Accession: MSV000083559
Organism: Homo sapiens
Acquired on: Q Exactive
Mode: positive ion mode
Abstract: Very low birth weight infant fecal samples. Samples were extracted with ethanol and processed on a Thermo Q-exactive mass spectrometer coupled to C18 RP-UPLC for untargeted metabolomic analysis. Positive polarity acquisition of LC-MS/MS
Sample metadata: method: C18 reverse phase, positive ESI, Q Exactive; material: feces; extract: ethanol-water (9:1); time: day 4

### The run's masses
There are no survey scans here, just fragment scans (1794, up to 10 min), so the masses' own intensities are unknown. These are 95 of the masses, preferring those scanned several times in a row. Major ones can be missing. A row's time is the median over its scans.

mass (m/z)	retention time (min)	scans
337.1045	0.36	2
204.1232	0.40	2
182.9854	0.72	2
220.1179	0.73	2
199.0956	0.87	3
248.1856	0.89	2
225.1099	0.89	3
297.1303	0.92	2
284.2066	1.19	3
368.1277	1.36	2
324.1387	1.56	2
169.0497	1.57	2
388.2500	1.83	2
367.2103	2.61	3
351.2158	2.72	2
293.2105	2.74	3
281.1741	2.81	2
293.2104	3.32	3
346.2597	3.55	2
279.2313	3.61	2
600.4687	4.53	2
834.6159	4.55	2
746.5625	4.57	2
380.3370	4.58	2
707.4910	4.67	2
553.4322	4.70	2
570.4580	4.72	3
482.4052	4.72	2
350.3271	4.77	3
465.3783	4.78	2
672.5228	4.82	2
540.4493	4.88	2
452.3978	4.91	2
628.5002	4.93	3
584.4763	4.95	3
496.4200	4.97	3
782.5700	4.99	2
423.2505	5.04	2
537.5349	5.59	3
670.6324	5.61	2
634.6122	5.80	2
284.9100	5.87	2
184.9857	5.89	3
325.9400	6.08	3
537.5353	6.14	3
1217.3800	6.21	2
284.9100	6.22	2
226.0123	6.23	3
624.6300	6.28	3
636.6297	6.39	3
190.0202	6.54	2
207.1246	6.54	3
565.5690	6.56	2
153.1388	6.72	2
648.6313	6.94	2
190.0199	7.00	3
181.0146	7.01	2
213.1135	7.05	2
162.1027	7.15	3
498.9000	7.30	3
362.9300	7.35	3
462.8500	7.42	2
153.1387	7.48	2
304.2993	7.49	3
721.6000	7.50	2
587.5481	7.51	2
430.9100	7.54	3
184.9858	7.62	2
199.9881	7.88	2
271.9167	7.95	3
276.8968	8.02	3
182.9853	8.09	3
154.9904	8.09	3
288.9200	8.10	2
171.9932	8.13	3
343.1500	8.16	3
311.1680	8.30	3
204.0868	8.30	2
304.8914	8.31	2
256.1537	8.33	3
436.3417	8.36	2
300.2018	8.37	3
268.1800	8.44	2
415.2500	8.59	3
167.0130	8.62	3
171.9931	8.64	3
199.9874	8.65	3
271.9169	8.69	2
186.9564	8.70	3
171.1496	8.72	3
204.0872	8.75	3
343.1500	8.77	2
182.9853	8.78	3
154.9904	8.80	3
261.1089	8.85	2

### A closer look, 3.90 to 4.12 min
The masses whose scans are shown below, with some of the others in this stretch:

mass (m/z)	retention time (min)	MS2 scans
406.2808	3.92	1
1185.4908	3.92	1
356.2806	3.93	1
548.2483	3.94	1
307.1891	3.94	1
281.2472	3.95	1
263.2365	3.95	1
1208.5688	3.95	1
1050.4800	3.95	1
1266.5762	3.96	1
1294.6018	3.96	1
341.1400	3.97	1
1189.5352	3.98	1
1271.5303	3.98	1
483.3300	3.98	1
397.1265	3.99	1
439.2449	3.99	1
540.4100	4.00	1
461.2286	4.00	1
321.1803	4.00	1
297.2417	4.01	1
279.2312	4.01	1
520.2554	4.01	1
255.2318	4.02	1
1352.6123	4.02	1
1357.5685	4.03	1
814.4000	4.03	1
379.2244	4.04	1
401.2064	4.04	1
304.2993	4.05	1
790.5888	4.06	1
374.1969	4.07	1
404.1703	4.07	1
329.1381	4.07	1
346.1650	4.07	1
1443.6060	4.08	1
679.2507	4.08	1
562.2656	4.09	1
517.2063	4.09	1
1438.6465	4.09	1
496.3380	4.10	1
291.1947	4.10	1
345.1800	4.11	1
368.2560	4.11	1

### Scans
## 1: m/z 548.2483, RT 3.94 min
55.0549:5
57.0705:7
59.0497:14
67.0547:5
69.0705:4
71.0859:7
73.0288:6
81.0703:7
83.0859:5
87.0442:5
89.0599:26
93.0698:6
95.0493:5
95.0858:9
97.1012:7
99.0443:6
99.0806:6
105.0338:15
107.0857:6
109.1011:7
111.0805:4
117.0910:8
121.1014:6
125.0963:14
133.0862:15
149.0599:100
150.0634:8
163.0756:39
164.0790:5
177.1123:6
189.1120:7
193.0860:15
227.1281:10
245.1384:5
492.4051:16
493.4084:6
Ion formula probably C28H38NO10+. (p = 0.57).
Peaks: m/z 55.0549 C4H7+ | m/z 57.0705 C4H9+ | m/z 59.0497 C3H7O+ | m/z 67.0547 C5H7+ | m/z 69.0705 C5H9+ | m/z 71.0859 C5H11+ | m/z 73.0288 C3H5O2+ | m/z 81.0703 C6H9+ | m/z 83.0859 C6H11+ | m/z 87.0442 C4H7O2+ | m/z 89.0599 C4H9O2+ | m/z 93.0698 C7H9+ | m/z 95.0493 C6H7O+ | m/z 95.0858 C7H11+ | m/z 97.1012 C7H13+ | m/z 99.0443 C5H7O2+ | m/z 99.0806 C6H11O+ | m/z 105.0338 C7H5O+ | m/z 107.0857 C8H11+ | m/z 109.1011 C8H13+ | m/z 111.0805 C7H11O+ | m/z 117.0910 C6H13O2+ | m/z 121.1014 C9H13+ | m/z 125.0963 C8H13O+ | m/z 133.0862 C6H13O3+ | m/z 149.0599 C9H9O2+ | m/z 163.0756 C10H11O2+ | m/z 177.1123 C8H17O4+ | m/z 189.1120 C9H17O4+ | m/z 193.0860 C11H13O3+ | m/z 227.1281 C12H19O4+ | m/z 245.1384 C12H21O5+

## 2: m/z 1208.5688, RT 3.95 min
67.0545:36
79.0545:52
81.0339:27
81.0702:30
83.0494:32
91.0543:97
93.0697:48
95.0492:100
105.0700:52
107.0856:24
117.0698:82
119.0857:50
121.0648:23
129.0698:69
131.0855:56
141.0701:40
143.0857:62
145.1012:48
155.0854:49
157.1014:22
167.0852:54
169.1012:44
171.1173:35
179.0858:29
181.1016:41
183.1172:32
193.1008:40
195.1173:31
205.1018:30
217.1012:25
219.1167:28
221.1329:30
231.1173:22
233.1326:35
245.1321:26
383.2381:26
By mass alone: 171.1173 C13H15+, 169.1012 C13H13+, 157.1014 C12H13+, 155.0854 C12H11+, 145.1012 C11H13+, 143.0857 C11H11+, 141.0701 C11H9+, 131.0855 C10H11+, 129.0698 C10H9+, 119.0857 C9H11+, 117.0698 C9H9+, 107.0856 C8H11+, 105.0700 C8H9+, 93.0697 C7H9+, 91.0543 C7H7+, 81.0702 C6H9+, 79.0545 C6H7+, 67.0545 C5H7+.

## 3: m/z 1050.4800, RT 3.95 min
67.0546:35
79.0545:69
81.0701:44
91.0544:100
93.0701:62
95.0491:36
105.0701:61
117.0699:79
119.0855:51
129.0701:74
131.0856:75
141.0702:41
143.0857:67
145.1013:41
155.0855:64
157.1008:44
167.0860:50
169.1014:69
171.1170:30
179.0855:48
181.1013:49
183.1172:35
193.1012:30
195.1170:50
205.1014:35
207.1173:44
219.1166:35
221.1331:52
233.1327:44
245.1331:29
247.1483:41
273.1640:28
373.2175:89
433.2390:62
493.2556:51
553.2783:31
By mass alone: 171.1170 C13H15+, 169.1014 C13H13+, 157.1008 C12H13+, 155.0855 C12H11+, 145.1013 C11H13+, 143.0857 C11H11+, 141.0702 C11H9+, 131.0856 C10H11+, 129.0701 C10H9+, 119.0855 C9H11+, 117.0699 C9H9+, 105.0701 C8H9+, 93.0701 C7H9+, 91.0544 C7H7+, 81.0701 C6H9+, 79.0545 C6H7+, 67.0546 C5H7+.

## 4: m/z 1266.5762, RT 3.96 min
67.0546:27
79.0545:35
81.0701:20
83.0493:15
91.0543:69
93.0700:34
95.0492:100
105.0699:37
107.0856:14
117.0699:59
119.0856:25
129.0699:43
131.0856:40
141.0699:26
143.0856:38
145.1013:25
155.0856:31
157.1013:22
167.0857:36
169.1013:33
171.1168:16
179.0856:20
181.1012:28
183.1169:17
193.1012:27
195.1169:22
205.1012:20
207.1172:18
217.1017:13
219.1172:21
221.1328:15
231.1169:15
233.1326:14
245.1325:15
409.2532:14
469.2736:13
By mass alone: 171.1168 C13H15+, 169.1013 C13H13+, 157.1013 C12H13+, 155.0856 C12H11+, 145.1013 C11H13+, 143.0856 C11H11+, 141.0699 C11H9+, 131.0856 C10H11+, 129.0699 C10H9+, 119.0856 C9H11+, 117.0699 C9H9+, 107.0856 C8H11+, 105.0699 C8H9+, 93.0700 C7H9+, 91.0543 C7H7+, 81.0701 C6H9+, 79.0545 C6H7+, 67.0546 C5H7+.

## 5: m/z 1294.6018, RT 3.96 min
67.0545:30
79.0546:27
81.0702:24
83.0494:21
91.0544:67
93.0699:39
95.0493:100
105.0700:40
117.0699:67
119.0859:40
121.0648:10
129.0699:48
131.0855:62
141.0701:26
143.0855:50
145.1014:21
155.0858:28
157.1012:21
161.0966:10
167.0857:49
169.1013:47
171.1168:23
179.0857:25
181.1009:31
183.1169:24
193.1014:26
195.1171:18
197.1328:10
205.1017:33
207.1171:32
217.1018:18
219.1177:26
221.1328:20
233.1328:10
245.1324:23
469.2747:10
By mass alone: 171.1168 C13H15+, 169.1013 C13H13+, 157.1012 C12H13+, 155.0858 C12H11+, 145.1014 C11H13+, 143.0855 C11H11+, 141.0701 C11H9+, 131.0855 C10H11+, 129.0699 C10H9+, 119.0859 C9H11+, 117.0699 C9H9+, 105.0700 C8H9+, 93.0699 C7H9+, 91.0544 C7H7+, 81.0702 C6H9+, 79.0546 C6H7+, 67.0545 C5H7+.

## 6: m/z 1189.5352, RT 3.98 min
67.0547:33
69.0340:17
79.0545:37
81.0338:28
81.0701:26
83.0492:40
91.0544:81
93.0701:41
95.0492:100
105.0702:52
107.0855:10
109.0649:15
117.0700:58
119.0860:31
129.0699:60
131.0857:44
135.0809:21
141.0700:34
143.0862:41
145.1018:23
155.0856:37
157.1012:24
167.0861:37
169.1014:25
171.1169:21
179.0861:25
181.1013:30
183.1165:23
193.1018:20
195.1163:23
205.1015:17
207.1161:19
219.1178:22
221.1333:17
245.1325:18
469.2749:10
By mass alone: 171.1169 C13H15+, 169.1014 C13H13+, 157.1012 C12H13+, 155.0856 C12H11+, 145.1018 C11H13+, 143.0862 C11H11+, 141.0700 C11H9+, 131.0857 C10H11+, 129.0699 C10H9+, 119.0860 C9H11+, 117.0700 C9H9+, 107.0855 C8H11+, 105.0702 C8H9+, 93.0701 C7H9+, 91.0544 C7H7+, 81.0701 C6H9+, 79.0545 C6H7+, 69.0340 C4H5O+, 67.0547 C5H7+.

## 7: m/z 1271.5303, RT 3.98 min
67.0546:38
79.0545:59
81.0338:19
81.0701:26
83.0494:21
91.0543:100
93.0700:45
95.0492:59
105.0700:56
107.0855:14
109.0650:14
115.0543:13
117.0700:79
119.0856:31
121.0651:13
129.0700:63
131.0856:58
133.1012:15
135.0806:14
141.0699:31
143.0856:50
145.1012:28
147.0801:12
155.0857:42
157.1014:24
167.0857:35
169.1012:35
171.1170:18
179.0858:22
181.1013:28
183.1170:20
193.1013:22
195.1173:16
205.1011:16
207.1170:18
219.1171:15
By mass alone: 171.1170 C13H15+, 169.1012 C13H13+, 157.1014 C12H13+, 155.0857 C12H11+, 145.1012 C11H13+, 143.0856 C11H11+, 141.0699 C11H9+, 133.1012 C10H13+, 131.0856 C10H11+, 129.0700 C10H9+, 119.0856 C9H11+, 117.0700 C9H9+, 115.0543 C9H7+, 107.0855 C8H11+, 105.0700 C8H9+, 93.0700 C7H9+, 91.0543 C7H7+, 81.0701 C6H9+, 79.0545 C6H7+, 67.0546 C5H7+.

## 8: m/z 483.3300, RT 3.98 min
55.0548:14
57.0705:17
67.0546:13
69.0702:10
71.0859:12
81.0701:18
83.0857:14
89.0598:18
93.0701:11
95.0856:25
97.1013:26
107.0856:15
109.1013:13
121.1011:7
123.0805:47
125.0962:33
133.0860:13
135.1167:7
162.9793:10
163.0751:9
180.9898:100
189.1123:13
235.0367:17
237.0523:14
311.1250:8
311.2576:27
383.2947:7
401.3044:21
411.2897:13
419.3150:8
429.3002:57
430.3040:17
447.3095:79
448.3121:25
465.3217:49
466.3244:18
Ion formula probably C27H47O7+. A better scan would help confirm this. (p = 0.75).
Peaks: m/z 55.0548 C4H7+ | m/z 57.0705 C4H9+ | m/z 67.0546 C5H7+ | m/z 69.0702 C5H9+ | m/z 71.0859 C5H11+ | m/z 81.0701 C6H9+ | m/z 83.0857 C6H11+ | m/z 93.0701 C7H9+ | m/z 95.0856 C7H11+ | m/z 97.1013 C7H13+ | m/z 107.0856 C8H11+ | m/z 109.1013 C8H13+ | m/z 121.1011 C9H13+ | m/z 123.0805 C8H11O+ | m/z 125.0962 C8H13O+ | m/z 135.1167 C10H15+ | m/z 163.0751 C10H11O2+ | m/z 189.1123 C9H17O4+ | m/z 311.2576 C19H35O3+ | m/z 383.2947 C26H39O2+ | m/z 401.3044 C26H41O3+ | m/z 411.2897 C27H39O3+ | m/z 419.3150 C26H43O4+ loss of CH2O2 + H2O | m/z 429.3002 C27H41O4+ loss of 3 H2O | m/z 447.3095 C27H43O5+ loss of 2 H2O | m/z 465.3217 C27H45O6+ loss of H2O

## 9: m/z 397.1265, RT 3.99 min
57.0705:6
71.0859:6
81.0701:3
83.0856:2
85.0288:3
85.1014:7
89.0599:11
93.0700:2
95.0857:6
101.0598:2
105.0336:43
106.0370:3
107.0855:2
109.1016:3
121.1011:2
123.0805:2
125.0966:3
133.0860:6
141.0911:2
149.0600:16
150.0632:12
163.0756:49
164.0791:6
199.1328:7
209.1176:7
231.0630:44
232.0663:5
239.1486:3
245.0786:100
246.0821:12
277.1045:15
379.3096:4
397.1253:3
Likely formula C20H22O7 ([M+Na]+, ion C20H22NaO7+). (p = 0.70).
Peaks: m/z 57.0705 C4H9+ | m/z 71.0859 C5H11+ | m/z 85.1014 C6H13+ | m/z 89.0599 C4H9O2+ | m/z 95.0857 C7H11+ | m/z 105.0336 C7H5O+ | m/z 133.0860 C6H13O3+ | m/z 149.0600 C9H9O2+ | m/z 163.0756 C10H11O2+ | m/z 209.1176 C12H17O3+ | m/z 231.0630 C11H12NaO4+ | m/z 245.0786 C12H14NaO4+ | m/z 277.1045 C13H18NaO5+ | m/z 397.1253 C20H22NaO7+ precursor

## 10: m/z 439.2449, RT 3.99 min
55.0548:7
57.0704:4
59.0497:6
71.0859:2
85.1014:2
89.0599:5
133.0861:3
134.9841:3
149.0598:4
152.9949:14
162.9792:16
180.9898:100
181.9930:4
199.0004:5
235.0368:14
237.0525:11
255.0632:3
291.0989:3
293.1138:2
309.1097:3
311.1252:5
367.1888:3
Likely formula C20H39O8P ([M+H]+, ion C20H40O8P+). (p = 0.79).
Peaks: m/z 55.0548 C4H7+ | m/z 59.0497 C3H7O+ | m/z 89.0599 C4H9O2+ | m/z 152.9949 C3H6O5P+ | m/z 162.9792 C4H4O5P+ | m/z 180.9898 C4H6O6P+ | m/z 199.0004 C4H8O7P+ | m/z 235.0368 C8H12O6P+ | m/z 237.0525 C8H14O6P+ | m/z 311.1252 C12H24O7P+
Candidates for C20H39O8P [M+H]+, with the chance of each: CCCCOC(=O)C(CC(=O)OCCCCO)P(=O)(OCCCC)OCCCC (in silico) 0.12 | CCCCOC(=O)C(CC(=O)OCC(O)CC)P(=O)(OCCCC)OCCCC (in silico) 0.03 | something else 0.85

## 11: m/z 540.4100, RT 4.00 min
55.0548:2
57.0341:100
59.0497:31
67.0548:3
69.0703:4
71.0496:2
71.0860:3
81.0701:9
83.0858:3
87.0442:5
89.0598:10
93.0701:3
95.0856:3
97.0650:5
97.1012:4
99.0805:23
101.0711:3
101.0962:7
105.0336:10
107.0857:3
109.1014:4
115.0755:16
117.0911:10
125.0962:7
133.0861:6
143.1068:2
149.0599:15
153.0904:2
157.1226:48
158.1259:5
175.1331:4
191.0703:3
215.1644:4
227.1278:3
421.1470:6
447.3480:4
Likely formula C27H54O9 ([M+NH4]+, ion C27H58NO9+). (p = 0.82). Class: Organooxygen compounds. A better scan would help confirm this.
Peaks: m/z 57.0341 C3H5O+ | m/z 59.0497 C3H7O+ | m/z 81.0701 C6H9+ | m/z 87.0442 C4H7O2+ | m/z 89.0598 C4H9O2+ | m/z 97.0650 C6H9O+ | m/z 99.0805 C6H11O+ | m/z 101.0962 C6H13O+ | m/z 105.0336 C7H5O+ | m/z 109.1014 C8H13+ | m/z 115.0755 C6H11O2+ | m/z 117.0911 C6H13O2+ | m/z 125.0962 C8H13O+ | m/z 133.0861 C6H13O3+ | m/z 149.0599 C9H9O2+ | m/z 157.1226 C9H17O2+ | m/z 175.1331 C9H19O3+
Candidates for C27H54O9 [M+NH4]+, with the chance of each: C=CCOCC(C)OCC(C)OCC(C)OCC(C)OCC(C)OCC(C)OCC(C)OCC(C)O (in silico) 0.16 | something else 0.84

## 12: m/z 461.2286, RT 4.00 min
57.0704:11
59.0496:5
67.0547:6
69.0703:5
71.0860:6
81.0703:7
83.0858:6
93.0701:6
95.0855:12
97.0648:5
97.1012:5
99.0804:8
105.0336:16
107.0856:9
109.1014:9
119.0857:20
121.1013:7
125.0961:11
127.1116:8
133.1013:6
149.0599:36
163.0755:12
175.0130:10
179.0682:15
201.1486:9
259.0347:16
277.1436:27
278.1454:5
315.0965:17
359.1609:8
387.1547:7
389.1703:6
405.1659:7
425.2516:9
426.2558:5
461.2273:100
Comes out with scan 10, and the two masses fit one molecule, C20H39O8P, as [M+H]+ there and [M+Na]+ here. So this ion is probably C20H39NaO8P+.
Peaks: m/z 57.0704 C4H9+ | m/z 59.0496 C3H7O+ | m/z 67.0547 C5H7+ | m/z 69.0703 C5H9+ | m/z 71.0860 C5H11+ | m/z 81.0703 C6H9+ | m/z 83.0858 C6H11+ | m/z 93.0701 C7H9+ | m/z 95.0855 C7H11+ | m/z 97.0648 C6H9O+ | m/z 97.1012 C7H13+ | m/z 99.0804 C6H11O+ | m/z 105.0336 C7H5O+ | m/z 107.0856 C8H11+ | m/z 109.1014 C8H13+ | m/z 119.0857 C9H11+ | m/z 121.1013 C9H13+ | m/z 125.0961 C8H13O+ | m/z 127.1116 C8H15O+ | m/z 133.1013 C10H13+ | m/z 149.0599 C9H9O2+ | m/z 163.0755 C10H11O2+ | m/z 175.0130 C4H9NaO4P+ | m/z 179.0682 C8H12NaO3+ | m/z 201.1486 C11H21O3+ | m/z 259.0347 C8H13NaO6P+ | m/z 315.0965 C12H21NaO6P+ | m/z 387.1547 C16H29NaO7P+ loss of C4H10O | m/z 405.1659 C16H31NaO8P+ loss of C4H8 | m/z 461.2273 C20H39NaO8P+ precursor

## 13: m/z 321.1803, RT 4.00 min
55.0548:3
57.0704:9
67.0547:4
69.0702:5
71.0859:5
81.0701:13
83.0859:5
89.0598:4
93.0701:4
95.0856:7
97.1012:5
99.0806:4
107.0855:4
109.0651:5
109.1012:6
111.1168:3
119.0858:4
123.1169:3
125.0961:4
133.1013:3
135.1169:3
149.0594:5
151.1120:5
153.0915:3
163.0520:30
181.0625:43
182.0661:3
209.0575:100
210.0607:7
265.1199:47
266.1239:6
Ion formula probably C17H25N2O4+. The call may need more than this one scan.

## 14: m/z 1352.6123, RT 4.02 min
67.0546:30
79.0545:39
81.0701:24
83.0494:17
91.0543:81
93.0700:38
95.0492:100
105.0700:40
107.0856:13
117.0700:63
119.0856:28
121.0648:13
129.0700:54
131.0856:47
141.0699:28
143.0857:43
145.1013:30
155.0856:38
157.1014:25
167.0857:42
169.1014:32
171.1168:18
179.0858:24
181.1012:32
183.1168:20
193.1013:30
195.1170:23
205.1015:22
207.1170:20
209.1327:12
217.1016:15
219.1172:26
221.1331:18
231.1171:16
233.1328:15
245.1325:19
By mass alone: 171.1168 C13H15+, 169.1014 C13H13+, 157.1014 C12H13+, 155.0856 C12H11+, 145.1013 C11H13+, 143.0857 C11H11+, 141.0699 C11H9+, 131.0856 C10H11+, 129.0700 C10H9+, 119.0856 C9H11+, 117.0700 C9H9+, 107.0856 C8H11+, 105.0700 C8H9+, 93.0700 C7H9+, 91.0543 C7H7+, 81.0701 C6H9+, 79.0545 C6H7+, 67.0546 C5H7+.

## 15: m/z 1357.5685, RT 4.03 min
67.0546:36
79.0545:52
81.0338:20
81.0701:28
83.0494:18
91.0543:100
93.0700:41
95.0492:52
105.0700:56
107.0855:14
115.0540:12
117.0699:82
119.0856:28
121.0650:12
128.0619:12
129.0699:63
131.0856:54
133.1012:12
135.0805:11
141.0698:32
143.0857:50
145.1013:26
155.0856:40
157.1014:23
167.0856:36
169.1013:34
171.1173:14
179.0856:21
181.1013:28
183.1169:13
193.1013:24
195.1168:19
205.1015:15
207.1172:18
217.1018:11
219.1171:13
By mass alone: 171.1173 C13H15+, 169.1013 C13H13+, 157.1014 C12H13+, 155.0856 C12H11+, 145.1013 C11H13+, 143.0857 C11H11+, 141.0698 C11H9+, 133.1012 C10H13+, 131.0856 C10H11+, 129.0699 C10H9+, 119.0856 C9H11+, 117.0699 C9H9+, 115.0540 C9H7+, 107.0855 C8H11+, 105.0700 C8H9+, 93.0700 C7H9+, 91.0543 C7H7+, 81.0701 C6H9+, 79.0545 C6H7+, 67.0546 C5H7+.

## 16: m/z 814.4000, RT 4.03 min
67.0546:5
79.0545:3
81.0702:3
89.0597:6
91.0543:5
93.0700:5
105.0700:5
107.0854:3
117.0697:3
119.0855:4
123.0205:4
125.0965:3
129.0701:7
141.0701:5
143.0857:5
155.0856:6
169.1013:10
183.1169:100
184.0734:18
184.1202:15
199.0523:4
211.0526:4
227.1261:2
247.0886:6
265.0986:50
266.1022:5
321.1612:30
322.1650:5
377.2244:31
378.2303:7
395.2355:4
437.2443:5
By mass alone: 169.1013 C13H13+, 155.0856 C12H11+, 129.0701 C10H9+, 105.0700 C8H9+, 89.0597 C4H9O2+.

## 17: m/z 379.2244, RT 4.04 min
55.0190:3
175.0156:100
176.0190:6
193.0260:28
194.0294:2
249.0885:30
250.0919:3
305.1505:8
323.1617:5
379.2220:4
Tentative formulas, best first: C18H36O6P+, score 0.58; C23H32NaO3+, score 0.08. If right, neutral C18H35O6P, [M+H]+. Under C18H36O6P+: assigned product ions: 323.1617 C14H28O6P+, 305.1505 C14H26O5P+, 249.0885 C10H18O5P+, 193.0260 C6H10O5P+, 175.0156 C6H8O4P+.

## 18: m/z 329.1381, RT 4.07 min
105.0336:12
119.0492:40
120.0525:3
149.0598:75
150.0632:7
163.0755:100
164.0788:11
Tentatively 2-(2-benzoyloxyethoxy)ethyl 4-methylbenzoate, Cc1ccc(C(=O)OCCOCCOC(=O)c2ccccc2)cc1 (C19H20O5, [M+H]+). (p = 0.62). Class: Benzene and substituted derivatives.
Peaks: m/z 105.0336 C7H5O+ | m/z 119.0492 C8H7O+ | m/z 149.0598 C9H9O2+ | m/z 163.0755 C10H11O2+
Candidates for C19H20O5 [M+H]+, with the chance of each: 2-(2-benzoyloxyethoxy)ethyl 4-methylbenzoate, Cc1ccc(C(=O)OCCOCCOC(=O)c2ccccc2)cc1 0.62 | something else 0.38

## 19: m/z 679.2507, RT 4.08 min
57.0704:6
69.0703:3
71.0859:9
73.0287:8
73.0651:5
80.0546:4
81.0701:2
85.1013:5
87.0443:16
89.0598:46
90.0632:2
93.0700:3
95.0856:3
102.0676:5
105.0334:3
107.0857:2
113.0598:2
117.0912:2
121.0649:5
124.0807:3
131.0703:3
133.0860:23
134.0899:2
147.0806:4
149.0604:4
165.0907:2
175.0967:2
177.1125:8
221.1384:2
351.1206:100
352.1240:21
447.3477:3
Appears at about the same time as scan 18, and together they fit one molecule, C19H20O5, as [M+H]+ there and [2M+Na]+ here. That would make the ion C38H40NaO10+.
Peaks: m/z 57.0704 C4H9+ | m/z 71.0859 C5H11+ | m/z 73.0287 C3H5O2+ | m/z 73.0651 C4H9O+ | m/z 85.1013 C6H13+ | m/z 87.0443 C4H7O2+ | m/z 121.0649 C8H9O+ | m/z 147.0806 C10H11O+

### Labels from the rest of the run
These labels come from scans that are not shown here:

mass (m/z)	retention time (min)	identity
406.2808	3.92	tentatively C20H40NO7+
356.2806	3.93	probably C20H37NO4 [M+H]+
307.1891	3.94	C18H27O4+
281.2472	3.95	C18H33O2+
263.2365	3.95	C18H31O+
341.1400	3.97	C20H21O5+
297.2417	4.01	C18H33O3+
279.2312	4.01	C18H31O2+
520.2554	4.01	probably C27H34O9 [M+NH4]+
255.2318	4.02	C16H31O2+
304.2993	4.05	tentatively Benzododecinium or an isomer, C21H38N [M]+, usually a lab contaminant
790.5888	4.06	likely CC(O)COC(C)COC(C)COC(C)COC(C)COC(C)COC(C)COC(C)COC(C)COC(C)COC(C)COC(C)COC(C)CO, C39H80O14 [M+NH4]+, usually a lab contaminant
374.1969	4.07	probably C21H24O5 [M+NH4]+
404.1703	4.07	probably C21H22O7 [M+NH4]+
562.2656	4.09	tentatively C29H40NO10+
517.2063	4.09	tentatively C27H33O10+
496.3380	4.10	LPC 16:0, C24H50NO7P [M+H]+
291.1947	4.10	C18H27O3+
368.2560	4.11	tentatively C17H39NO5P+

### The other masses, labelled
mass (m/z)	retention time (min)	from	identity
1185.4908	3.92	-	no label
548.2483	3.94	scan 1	tentatively C28H38NO10+
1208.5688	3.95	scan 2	no label
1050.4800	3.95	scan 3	no label
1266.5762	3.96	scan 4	no label
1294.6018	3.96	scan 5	no label
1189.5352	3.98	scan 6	no label
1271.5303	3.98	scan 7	no label
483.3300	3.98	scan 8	tentatively C27H47O7+
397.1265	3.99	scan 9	probably C20H22O7 [M+Na]+
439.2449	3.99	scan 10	probably C20H39O8P [M+H]+
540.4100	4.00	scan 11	probably C27H54O9 [M+NH4]+
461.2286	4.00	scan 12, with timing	probably [M+Na]+ of the molecule that gives 439.2449 (C20H39O8P)
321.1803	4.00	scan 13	tentatively C17H25N2O4+
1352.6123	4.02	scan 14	no label
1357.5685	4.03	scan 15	no label
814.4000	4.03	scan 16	no label
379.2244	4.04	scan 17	no label
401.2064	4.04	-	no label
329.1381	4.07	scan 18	tentatively 2-(2-benzoyloxyethoxy)ethyl 4-methylbenzoate, C19H20O5 [M+H]+, usually a lab contaminant
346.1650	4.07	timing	probably [M+NH4]+ of the molecule that gives 329.1381 (tentatively 2-(2-benzoyloxyethoxy)ethyl 4-methylbenzoate), usually a lab contaminant
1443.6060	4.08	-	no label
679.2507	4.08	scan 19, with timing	probably [2M+Na]+ of the molecule that gives 329.1381 (tentatively 2-(2-benzoyloxyethoxy)ethyl 4-methylbenzoate), usually a lab contaminant
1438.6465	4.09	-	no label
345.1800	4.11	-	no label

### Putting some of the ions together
- At 3.99 min, 2 masses probably come from one molecule, C20H39O8P: 439.2449 [M+H]+ and 461.2286 [M+Na]+.
- At 4.07 min, 3 masses probably come from one molecule, tentatively 2-(2-benzoyloxyethoxy)ethyl 4-methylbenzoate (C19H20O5), usually a lab contaminant: 329.1381 [M+H]+, 346.1650 [M+NH4]+ and 679.2507 [2M+Na]+.